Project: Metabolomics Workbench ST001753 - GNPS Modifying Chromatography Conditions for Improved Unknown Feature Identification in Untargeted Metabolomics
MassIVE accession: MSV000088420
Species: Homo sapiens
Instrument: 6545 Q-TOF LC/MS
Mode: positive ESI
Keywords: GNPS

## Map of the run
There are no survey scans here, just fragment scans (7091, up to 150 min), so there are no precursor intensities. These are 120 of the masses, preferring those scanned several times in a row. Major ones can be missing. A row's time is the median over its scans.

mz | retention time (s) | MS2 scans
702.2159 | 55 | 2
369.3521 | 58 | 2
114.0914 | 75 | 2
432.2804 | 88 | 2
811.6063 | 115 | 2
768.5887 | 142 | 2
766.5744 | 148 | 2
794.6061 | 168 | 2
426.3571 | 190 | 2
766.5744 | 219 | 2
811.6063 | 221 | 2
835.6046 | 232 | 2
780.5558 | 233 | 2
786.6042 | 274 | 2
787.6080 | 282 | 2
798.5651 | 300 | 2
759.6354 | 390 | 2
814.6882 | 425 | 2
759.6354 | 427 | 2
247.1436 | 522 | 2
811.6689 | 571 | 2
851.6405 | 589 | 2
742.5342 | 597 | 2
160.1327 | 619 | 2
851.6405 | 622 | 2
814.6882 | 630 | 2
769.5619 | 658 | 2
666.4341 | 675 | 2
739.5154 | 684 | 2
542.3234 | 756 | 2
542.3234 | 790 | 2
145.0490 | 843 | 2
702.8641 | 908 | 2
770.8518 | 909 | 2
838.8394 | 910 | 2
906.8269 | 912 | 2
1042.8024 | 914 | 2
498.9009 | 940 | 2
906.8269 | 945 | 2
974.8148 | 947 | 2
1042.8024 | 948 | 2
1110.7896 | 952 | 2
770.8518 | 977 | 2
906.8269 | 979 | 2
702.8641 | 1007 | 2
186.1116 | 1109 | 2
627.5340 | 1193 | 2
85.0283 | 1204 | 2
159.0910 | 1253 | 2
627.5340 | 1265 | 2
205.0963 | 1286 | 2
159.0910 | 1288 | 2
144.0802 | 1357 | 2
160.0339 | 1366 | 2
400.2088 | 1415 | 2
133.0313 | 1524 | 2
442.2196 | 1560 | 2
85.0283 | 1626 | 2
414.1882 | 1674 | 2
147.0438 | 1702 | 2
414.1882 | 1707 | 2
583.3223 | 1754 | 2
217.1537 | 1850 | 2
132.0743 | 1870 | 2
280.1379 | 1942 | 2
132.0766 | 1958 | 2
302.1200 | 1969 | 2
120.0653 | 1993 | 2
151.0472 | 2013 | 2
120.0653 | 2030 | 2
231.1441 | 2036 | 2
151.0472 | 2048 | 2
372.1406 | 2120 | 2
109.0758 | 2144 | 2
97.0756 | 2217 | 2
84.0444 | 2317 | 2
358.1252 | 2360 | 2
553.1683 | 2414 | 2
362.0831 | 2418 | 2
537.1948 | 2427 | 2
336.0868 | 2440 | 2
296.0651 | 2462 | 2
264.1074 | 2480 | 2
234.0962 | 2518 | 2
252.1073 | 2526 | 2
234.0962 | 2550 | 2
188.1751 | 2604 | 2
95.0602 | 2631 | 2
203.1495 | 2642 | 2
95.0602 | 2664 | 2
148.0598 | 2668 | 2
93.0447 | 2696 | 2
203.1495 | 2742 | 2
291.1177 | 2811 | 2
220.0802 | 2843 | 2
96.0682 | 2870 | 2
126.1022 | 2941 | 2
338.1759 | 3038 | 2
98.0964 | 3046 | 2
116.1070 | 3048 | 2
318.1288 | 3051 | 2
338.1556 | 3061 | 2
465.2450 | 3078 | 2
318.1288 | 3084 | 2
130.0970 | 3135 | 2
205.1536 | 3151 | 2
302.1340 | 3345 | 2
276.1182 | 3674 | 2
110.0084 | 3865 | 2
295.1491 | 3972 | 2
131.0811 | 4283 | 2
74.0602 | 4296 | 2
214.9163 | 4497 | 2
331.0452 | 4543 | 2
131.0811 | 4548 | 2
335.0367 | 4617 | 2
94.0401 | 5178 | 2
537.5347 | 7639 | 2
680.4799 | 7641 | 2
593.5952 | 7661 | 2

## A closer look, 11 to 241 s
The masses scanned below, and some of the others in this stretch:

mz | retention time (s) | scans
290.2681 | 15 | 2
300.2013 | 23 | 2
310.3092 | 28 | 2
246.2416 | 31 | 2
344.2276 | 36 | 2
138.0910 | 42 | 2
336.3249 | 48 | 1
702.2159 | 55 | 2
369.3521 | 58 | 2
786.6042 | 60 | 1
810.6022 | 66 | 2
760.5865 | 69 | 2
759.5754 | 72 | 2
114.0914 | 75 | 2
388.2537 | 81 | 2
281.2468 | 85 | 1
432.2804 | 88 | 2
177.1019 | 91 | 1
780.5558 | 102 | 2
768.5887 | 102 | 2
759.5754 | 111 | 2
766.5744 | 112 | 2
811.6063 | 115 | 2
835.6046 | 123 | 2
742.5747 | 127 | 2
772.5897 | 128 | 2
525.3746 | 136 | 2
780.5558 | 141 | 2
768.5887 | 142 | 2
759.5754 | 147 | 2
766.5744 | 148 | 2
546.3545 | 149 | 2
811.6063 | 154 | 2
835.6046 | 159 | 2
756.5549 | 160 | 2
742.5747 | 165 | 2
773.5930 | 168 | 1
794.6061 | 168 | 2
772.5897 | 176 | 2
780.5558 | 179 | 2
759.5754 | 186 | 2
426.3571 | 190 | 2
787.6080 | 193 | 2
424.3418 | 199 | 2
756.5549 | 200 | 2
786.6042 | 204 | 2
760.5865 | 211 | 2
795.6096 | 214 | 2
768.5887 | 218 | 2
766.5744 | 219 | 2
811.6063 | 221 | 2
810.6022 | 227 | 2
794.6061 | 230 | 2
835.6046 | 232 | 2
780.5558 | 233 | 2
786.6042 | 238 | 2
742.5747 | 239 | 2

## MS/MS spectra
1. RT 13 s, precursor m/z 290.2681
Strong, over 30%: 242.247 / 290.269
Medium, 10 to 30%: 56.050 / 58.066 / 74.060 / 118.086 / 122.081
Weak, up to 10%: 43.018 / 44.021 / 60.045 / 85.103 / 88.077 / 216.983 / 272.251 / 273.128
Likely formula C16H35NO3 ([M+H]+, ion C16H36NO3+). Likely class: Organonitrogen compounds.
Possible structures for C16H35NO3 [M+H]+ (probability):
- 0.49 N,N-bis(2-hydroxyethyl)dodecan-1-amine oxide, CCCCCCCCCCCC[N+]([O-])(CCO)CCO
- 0.51 not listed
Fragment ions:
- 43.018 C2H3O+
- 56.050 C3H6N+
- 58.066 C3H8N+
- 60.045 C2H6NO+
- 74.060 C3H8NO+
- 88.077 C4H10NO+
- 118.086 C5H12NO2+
- 122.081 C4H12NO3+
- 242.247 C15H32NO+ (loss of CH4O2)
- 290.269 precursor

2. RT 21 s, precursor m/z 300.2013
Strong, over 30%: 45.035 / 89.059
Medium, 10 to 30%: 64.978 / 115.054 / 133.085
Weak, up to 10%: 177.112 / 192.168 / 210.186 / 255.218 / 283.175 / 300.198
[M+NH4]+ of C12H26O7, probably Hexaethylene glycol, OCCOCCOCCOCCOCCOCCO.
Possible structures for C12H26O7 [M+NH4]+ (probability):
- 0.90 Hexaethylene glycol, OCCOCCOCCOCCOCCOCCO
- 0.10 not listed
Fragment ions:
- 45.035 C2H5O+
- 89.059 C4H9O2+
- 115.054 C9H7+
- 133.085 C6H13O3+
- 283.175 C12H27O7+ (loss of NH3)
- 300.198 precursor

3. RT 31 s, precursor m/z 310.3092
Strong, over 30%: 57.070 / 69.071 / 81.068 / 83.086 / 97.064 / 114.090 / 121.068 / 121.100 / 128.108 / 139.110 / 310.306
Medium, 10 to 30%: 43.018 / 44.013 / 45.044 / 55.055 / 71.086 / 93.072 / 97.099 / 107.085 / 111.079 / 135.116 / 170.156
A weak lead: FA 20:1 amide, C20H39NO, [M+H]+.
Fragment ions:
- 43.018 C2H3O+
- 44.013 CH2NO+
- 55.055 C4H7+
- 57.070 C4H9+
- 69.071 C5H9+
- 71.086 C5H11+
- 83.086 C6H11+
- 97.064 C6H9O+
- 107.085 C8H11+
- 111.079 C7H11O+
- 114.090 C6H12NO+
- 121.100 C9H13+
- 128.108 C7H14NO+
- 135.116 C10H15+

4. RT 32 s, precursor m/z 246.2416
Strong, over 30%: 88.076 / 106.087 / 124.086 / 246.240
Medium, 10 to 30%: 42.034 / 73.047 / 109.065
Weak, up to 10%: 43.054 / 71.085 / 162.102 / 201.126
Low-mass fragments fit 88.076 C4H10NO+, 71.085 C5H11+, 43.054 C3H7+, 42.034 C2H4N+.

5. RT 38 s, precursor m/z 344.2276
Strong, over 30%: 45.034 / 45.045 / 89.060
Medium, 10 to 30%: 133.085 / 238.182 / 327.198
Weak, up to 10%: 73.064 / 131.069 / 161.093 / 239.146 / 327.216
Ion formula probably C14H34NO8+. This spectrum alone may not be enough to confirm it.
Possible structures for C14H30O8 [M+NH4]+ (probability):
- 0.51 heptaethylene glycol, OCCOCCOCCOCCOCCOCCOCCO
- 0.49 not listed
Fragment ions:
- 45.034 C2H5O+
- 73.064 C4H9O+
- 89.060 C4H9O2+
- 131.069 C6H11O3+
- 133.085 C6H13O3+

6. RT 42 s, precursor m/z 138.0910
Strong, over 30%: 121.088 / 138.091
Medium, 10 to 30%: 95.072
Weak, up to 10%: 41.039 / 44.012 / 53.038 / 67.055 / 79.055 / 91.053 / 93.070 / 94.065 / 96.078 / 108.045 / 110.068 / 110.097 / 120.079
Likely formula C8H11NO ([M+H]+, ion C8H12NO+).
Possible structures (probability):
- 0.25 2,4,6-Trimethylpyridine 1-oxide, Cc1cc(C)[n+]([O-])c(C)c1 as [M+H]+
- 0.13 1-hydroxy-2,4,5-trimethylpyridin-1-ium, Cc1cc(C)[n+](O)cc1C as [M]+
- 0.09 1-hydroxy-2,3,6-trimethylpyridin-1-ium, Cc1ccc(C)[n+](O)c1C as [M]+
- 0.07 1-hydroxy-2,3,4-trimethylpyridin-1-ium, Cc1cc[n+](O)c(C)c1C as [M]+
- 0.04 2,3,5-trimethyl-1-oxidopyridin-1-ium, Cc1cc(C)c(C)[n+]([O-])c1 as [M+H]+
- 0.42 not listed
Fragment ions:
- 41.039 C3H5+ (loss of C5H7NO)
- 44.012 CH2NO+ (loss of C7H10)
- 53.038 C4H5+ (loss of C4H7NO)
- 67.055 C5H7+ (loss of C3H5NO)
- 79.055 C6H7+ (loss of C2H5NO)
- 91.053 C7H7+ (loss of CH5NO)
- 93.070 C7H9+ (loss of CH3NO)
- 94.065 C6H8N+ (loss of C2H4O)
- 108.045 C6H6NO+ (loss of C2H6)
- 110.097 C7H12N+ (loss of CO)
- 121.088 C8H11N+•
- 138.091 precursor

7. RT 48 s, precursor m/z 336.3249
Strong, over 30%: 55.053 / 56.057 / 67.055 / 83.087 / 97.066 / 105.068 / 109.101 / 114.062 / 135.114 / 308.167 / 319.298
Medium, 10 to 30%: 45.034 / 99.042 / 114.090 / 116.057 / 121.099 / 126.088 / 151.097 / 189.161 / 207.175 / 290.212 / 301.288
Ion formula C22H42NO+; adduct and structure open.

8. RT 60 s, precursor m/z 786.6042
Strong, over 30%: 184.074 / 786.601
Ion formula probably C44H85NO8P+. This scan alone may not settle the call.
Fragment ions:
- 184.074 C5H15NO4P+
- 786.601 precursor

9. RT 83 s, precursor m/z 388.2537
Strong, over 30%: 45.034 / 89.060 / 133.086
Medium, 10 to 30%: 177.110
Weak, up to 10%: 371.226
[M+NH4]+ of C16H34O9, probably Octaethylene glycol, OCCOCCOCCOCCOCCOCCOCCOCCO. Likely class: Organooxygen compounds.
Possible structures for C16H34O9 [M+NH4]+ (probability):
- 0.85 Octaethylene glycol, OCCOCCOCCOCCOCCOCCOCCOCCO
- 0.15 not listed
Fragment ions:
- 45.034 C2H5O+
- 89.060 C4H9O2+
- 133.086 C6H13O3+
- 371.226 C16H35O9+ (loss of NH3)

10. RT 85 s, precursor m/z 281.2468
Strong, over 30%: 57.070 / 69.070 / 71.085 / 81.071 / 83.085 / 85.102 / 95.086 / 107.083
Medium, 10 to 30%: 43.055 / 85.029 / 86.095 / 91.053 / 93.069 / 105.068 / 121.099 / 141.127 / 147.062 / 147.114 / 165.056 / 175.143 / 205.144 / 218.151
Low-mass fragments fit 95.086 C7H11+, 85.102 C6H13+, 85.029 C4H5O2+, 83.085 C6H11+, 71.085 C5H11+, 69.070 C5H9+, 57.070 C4H9+, 43.055 C3H7+.

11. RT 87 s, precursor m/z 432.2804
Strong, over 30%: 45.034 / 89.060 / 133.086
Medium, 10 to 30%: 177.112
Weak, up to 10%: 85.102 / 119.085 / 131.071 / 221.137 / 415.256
[M+NH4]+ of C18H38O10, probably Nonaethylene glycol, OCCOCCOCCOCCOCCOCCOCCOCCOCCO. Likely class: Organooxygen compounds.
Possible structures for C18H38O10 [M+NH4]+ (probability):
- 0.84 Nonaethylene glycol, OCCOCCOCCOCCOCCOCCOCCOCCOCCO
- 0.16 not listed
Fragment ions:
- 45.034 C2H5O+
- 85.102 C6H13+
- 89.060 C4H9O2+
- 119.085 C9H11+
- 131.071 C6H11O3+
- 133.086 C6H13O3+
- 177.112 C8H17O4+
- 221.137 C10H21O5+
- 415.256 C18H39O10+ (loss of NH3)

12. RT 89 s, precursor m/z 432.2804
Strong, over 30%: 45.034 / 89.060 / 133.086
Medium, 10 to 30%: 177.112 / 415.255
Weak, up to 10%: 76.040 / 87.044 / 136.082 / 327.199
[M+NH4]+ of C18H38O10, probably Nonaethylene glycol, OCCOCCOCCOCCOCCOCCOCCOCCOCCO. Likely class: Organooxygen compounds.
Possible structures for C18H38O10 [M+NH4]+ (probability):
- 0.84 Nonaethylene glycol, OCCOCCOCCOCCOCCOCCOCCOCCOCCO
- 0.16 not listed
Fragment ions:
- 45.034 C2H5O+
- 87.044 C4H7O2+
- 89.060 C4H9O2+
- 133.086 C6H13O3+
- 177.112 C8H17O4+
- 327.199 C14H31O8+
- 415.255 C18H39O10+ (loss of NH3)

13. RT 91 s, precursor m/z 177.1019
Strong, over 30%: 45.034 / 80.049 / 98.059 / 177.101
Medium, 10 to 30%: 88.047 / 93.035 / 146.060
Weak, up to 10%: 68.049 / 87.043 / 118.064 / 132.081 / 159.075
[M+H]+ of C10H12N2O, probably cotinine, CN1C(=O)CCC1c1cccnc1. Likely class: Pyridines and derivatives.
Possible structures for C10H12N2O [M+H]+ (probability):
- 0.86 cotinine, CN1C(=O)CCC1c1cccnc1
- 0.14 not listed
Fragment ions:
- 45.034 C2H5O+
- 68.049 C4H6N+
- 80.049 C5H6N+ (loss of C5H7NO)
- 93.035 C6H5O+ (loss of C4H8N2)
- 98.059 C5H8NO+ (loss of C5H5N)
- 132.081 C9H10N+ (loss of CH3NO)
- 146.060 C9H8NO+ (loss of CH5N)
- 177.101 precursor

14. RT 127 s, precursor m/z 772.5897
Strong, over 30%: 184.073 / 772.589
Ion formula probably C43H83NO8P+. Likely class: Glycerophospholipids.
Fragment ions:
- 184.073 C5H15NO4P+
- 772.589 precursor

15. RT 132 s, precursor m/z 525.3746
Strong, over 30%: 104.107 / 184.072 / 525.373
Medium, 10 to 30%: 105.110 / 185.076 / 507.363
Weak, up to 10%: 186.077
Losses from the precursor: H2O to 507.363. Low-mass fragments fit 104.107 C5H14NO+. Often a marker: 104.107 (choline); isomers are possible.

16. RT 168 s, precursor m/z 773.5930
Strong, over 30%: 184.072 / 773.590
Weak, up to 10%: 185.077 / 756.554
Ion formula probably C43H83NO8P+.

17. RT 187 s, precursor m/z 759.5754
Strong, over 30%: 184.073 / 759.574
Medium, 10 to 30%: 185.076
Probably PC 34:2, C42H80NO8P, as [M+H]+. The selected precursor is its M+1 isotope peak.

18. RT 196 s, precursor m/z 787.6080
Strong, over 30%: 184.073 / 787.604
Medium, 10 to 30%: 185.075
Ion formula C44H85NO8P+; adduct and structure open. Likely class: Glycerophospholipids. The selected precursor is its M+1 isotope peak.

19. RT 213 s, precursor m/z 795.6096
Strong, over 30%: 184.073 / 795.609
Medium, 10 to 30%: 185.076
Probably PC O-38:5, C46H84NO7P, as [M+H]+. The selected precursor is its M+1 isotope peak.

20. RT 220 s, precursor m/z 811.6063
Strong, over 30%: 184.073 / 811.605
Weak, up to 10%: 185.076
Probably PC 38:4, C46H84NO8P, as [M+H]+. The selected precursor is its M+1 isotope peak.

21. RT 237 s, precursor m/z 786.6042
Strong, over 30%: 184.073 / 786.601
Ion formula probably C44H85NO8P+. This scan alone may not settle the call.
Fragment ions:
- 184.073 C5H15NO4P+
- 786.601 precursor

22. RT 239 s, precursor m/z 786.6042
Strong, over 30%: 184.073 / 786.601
Ion formula probably C44H85NO8P+. This scan alone may not settle the call.
Fragment ions:
- 184.073 C5H15NO4P+
- 786.601 precursor

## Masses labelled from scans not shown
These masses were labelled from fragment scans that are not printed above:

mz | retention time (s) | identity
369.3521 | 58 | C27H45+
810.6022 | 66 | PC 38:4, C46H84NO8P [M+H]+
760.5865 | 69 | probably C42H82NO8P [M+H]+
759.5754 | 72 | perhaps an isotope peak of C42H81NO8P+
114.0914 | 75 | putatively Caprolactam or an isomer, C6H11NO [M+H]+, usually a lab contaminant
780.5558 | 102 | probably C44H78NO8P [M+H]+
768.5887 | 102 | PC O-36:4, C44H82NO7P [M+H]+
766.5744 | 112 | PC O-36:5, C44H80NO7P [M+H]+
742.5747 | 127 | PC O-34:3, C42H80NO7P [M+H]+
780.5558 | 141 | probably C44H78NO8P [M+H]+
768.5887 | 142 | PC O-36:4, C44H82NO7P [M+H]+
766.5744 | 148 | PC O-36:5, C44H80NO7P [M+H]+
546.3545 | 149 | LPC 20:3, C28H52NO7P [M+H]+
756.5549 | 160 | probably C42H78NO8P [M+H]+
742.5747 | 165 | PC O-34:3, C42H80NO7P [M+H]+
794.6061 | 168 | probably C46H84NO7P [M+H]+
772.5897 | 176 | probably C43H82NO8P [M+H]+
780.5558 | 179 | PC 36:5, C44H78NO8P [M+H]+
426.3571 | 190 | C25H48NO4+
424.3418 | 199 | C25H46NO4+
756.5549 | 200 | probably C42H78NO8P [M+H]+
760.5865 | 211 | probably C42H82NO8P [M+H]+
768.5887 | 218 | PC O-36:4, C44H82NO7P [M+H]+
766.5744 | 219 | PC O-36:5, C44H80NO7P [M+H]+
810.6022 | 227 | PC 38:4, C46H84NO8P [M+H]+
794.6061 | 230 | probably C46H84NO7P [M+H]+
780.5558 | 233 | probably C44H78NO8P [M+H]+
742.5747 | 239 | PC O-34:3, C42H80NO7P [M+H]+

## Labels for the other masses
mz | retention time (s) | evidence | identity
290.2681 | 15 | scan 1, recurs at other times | probably C16H35NO3 [M+H]+ (perhaps background, or a peak's tail)
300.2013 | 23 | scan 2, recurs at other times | likely Hexaethylene glycol, C12H26O7 [M+NH4]+, usually a lab contaminant (perhaps background, or a peak's tail)
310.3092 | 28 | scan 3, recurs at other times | tentatively FA 20:1 amide, C20H39NO [M+H]+ (perhaps background, or a peak's tail)
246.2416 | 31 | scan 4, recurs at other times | unlabelled (perhaps background, or a peak's tail)
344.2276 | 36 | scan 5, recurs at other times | tentatively C14H34NO8+ (perhaps background, or a peak's tail)
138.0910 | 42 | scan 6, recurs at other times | probably C8H11NO [M+H]+ (perhaps background, or a peak's tail)
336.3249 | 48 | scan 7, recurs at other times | probably C22H42NO+ (perhaps background, or a peak's tail)
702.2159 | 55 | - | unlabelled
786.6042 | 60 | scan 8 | tentatively C44H85NO8P+
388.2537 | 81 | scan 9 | likely Octaethylene glycol, C16H34O9 [M+NH4]+, usually a lab contaminant
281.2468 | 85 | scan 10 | unlabelled
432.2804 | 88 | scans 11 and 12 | likely Nonaethylene glycol, C18H38O10 [M+NH4]+, usually a lab contaminant
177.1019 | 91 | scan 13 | likely cotinine, C10H12N2O [M+H]+
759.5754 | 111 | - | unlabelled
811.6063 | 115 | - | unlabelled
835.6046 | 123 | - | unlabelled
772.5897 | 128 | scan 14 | tentatively C43H83NO8P+
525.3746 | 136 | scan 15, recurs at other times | unlabelled (perhaps background, or a peak's tail)
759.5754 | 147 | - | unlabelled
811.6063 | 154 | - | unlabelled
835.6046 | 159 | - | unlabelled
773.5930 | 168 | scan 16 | perhaps an isotope peak of C43H83NO8P+
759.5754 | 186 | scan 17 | perhaps an isotope peak of C42H81NO8P+
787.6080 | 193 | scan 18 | perhaps an isotope peak of C44H85NO8P+
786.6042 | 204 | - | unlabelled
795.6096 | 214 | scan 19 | perhaps an isotope peak of C46H85NO7P+
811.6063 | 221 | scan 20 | perhaps an isotope peak of C46H85NO8P+
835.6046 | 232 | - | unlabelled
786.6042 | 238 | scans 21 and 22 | tentatively C44H85NO8P+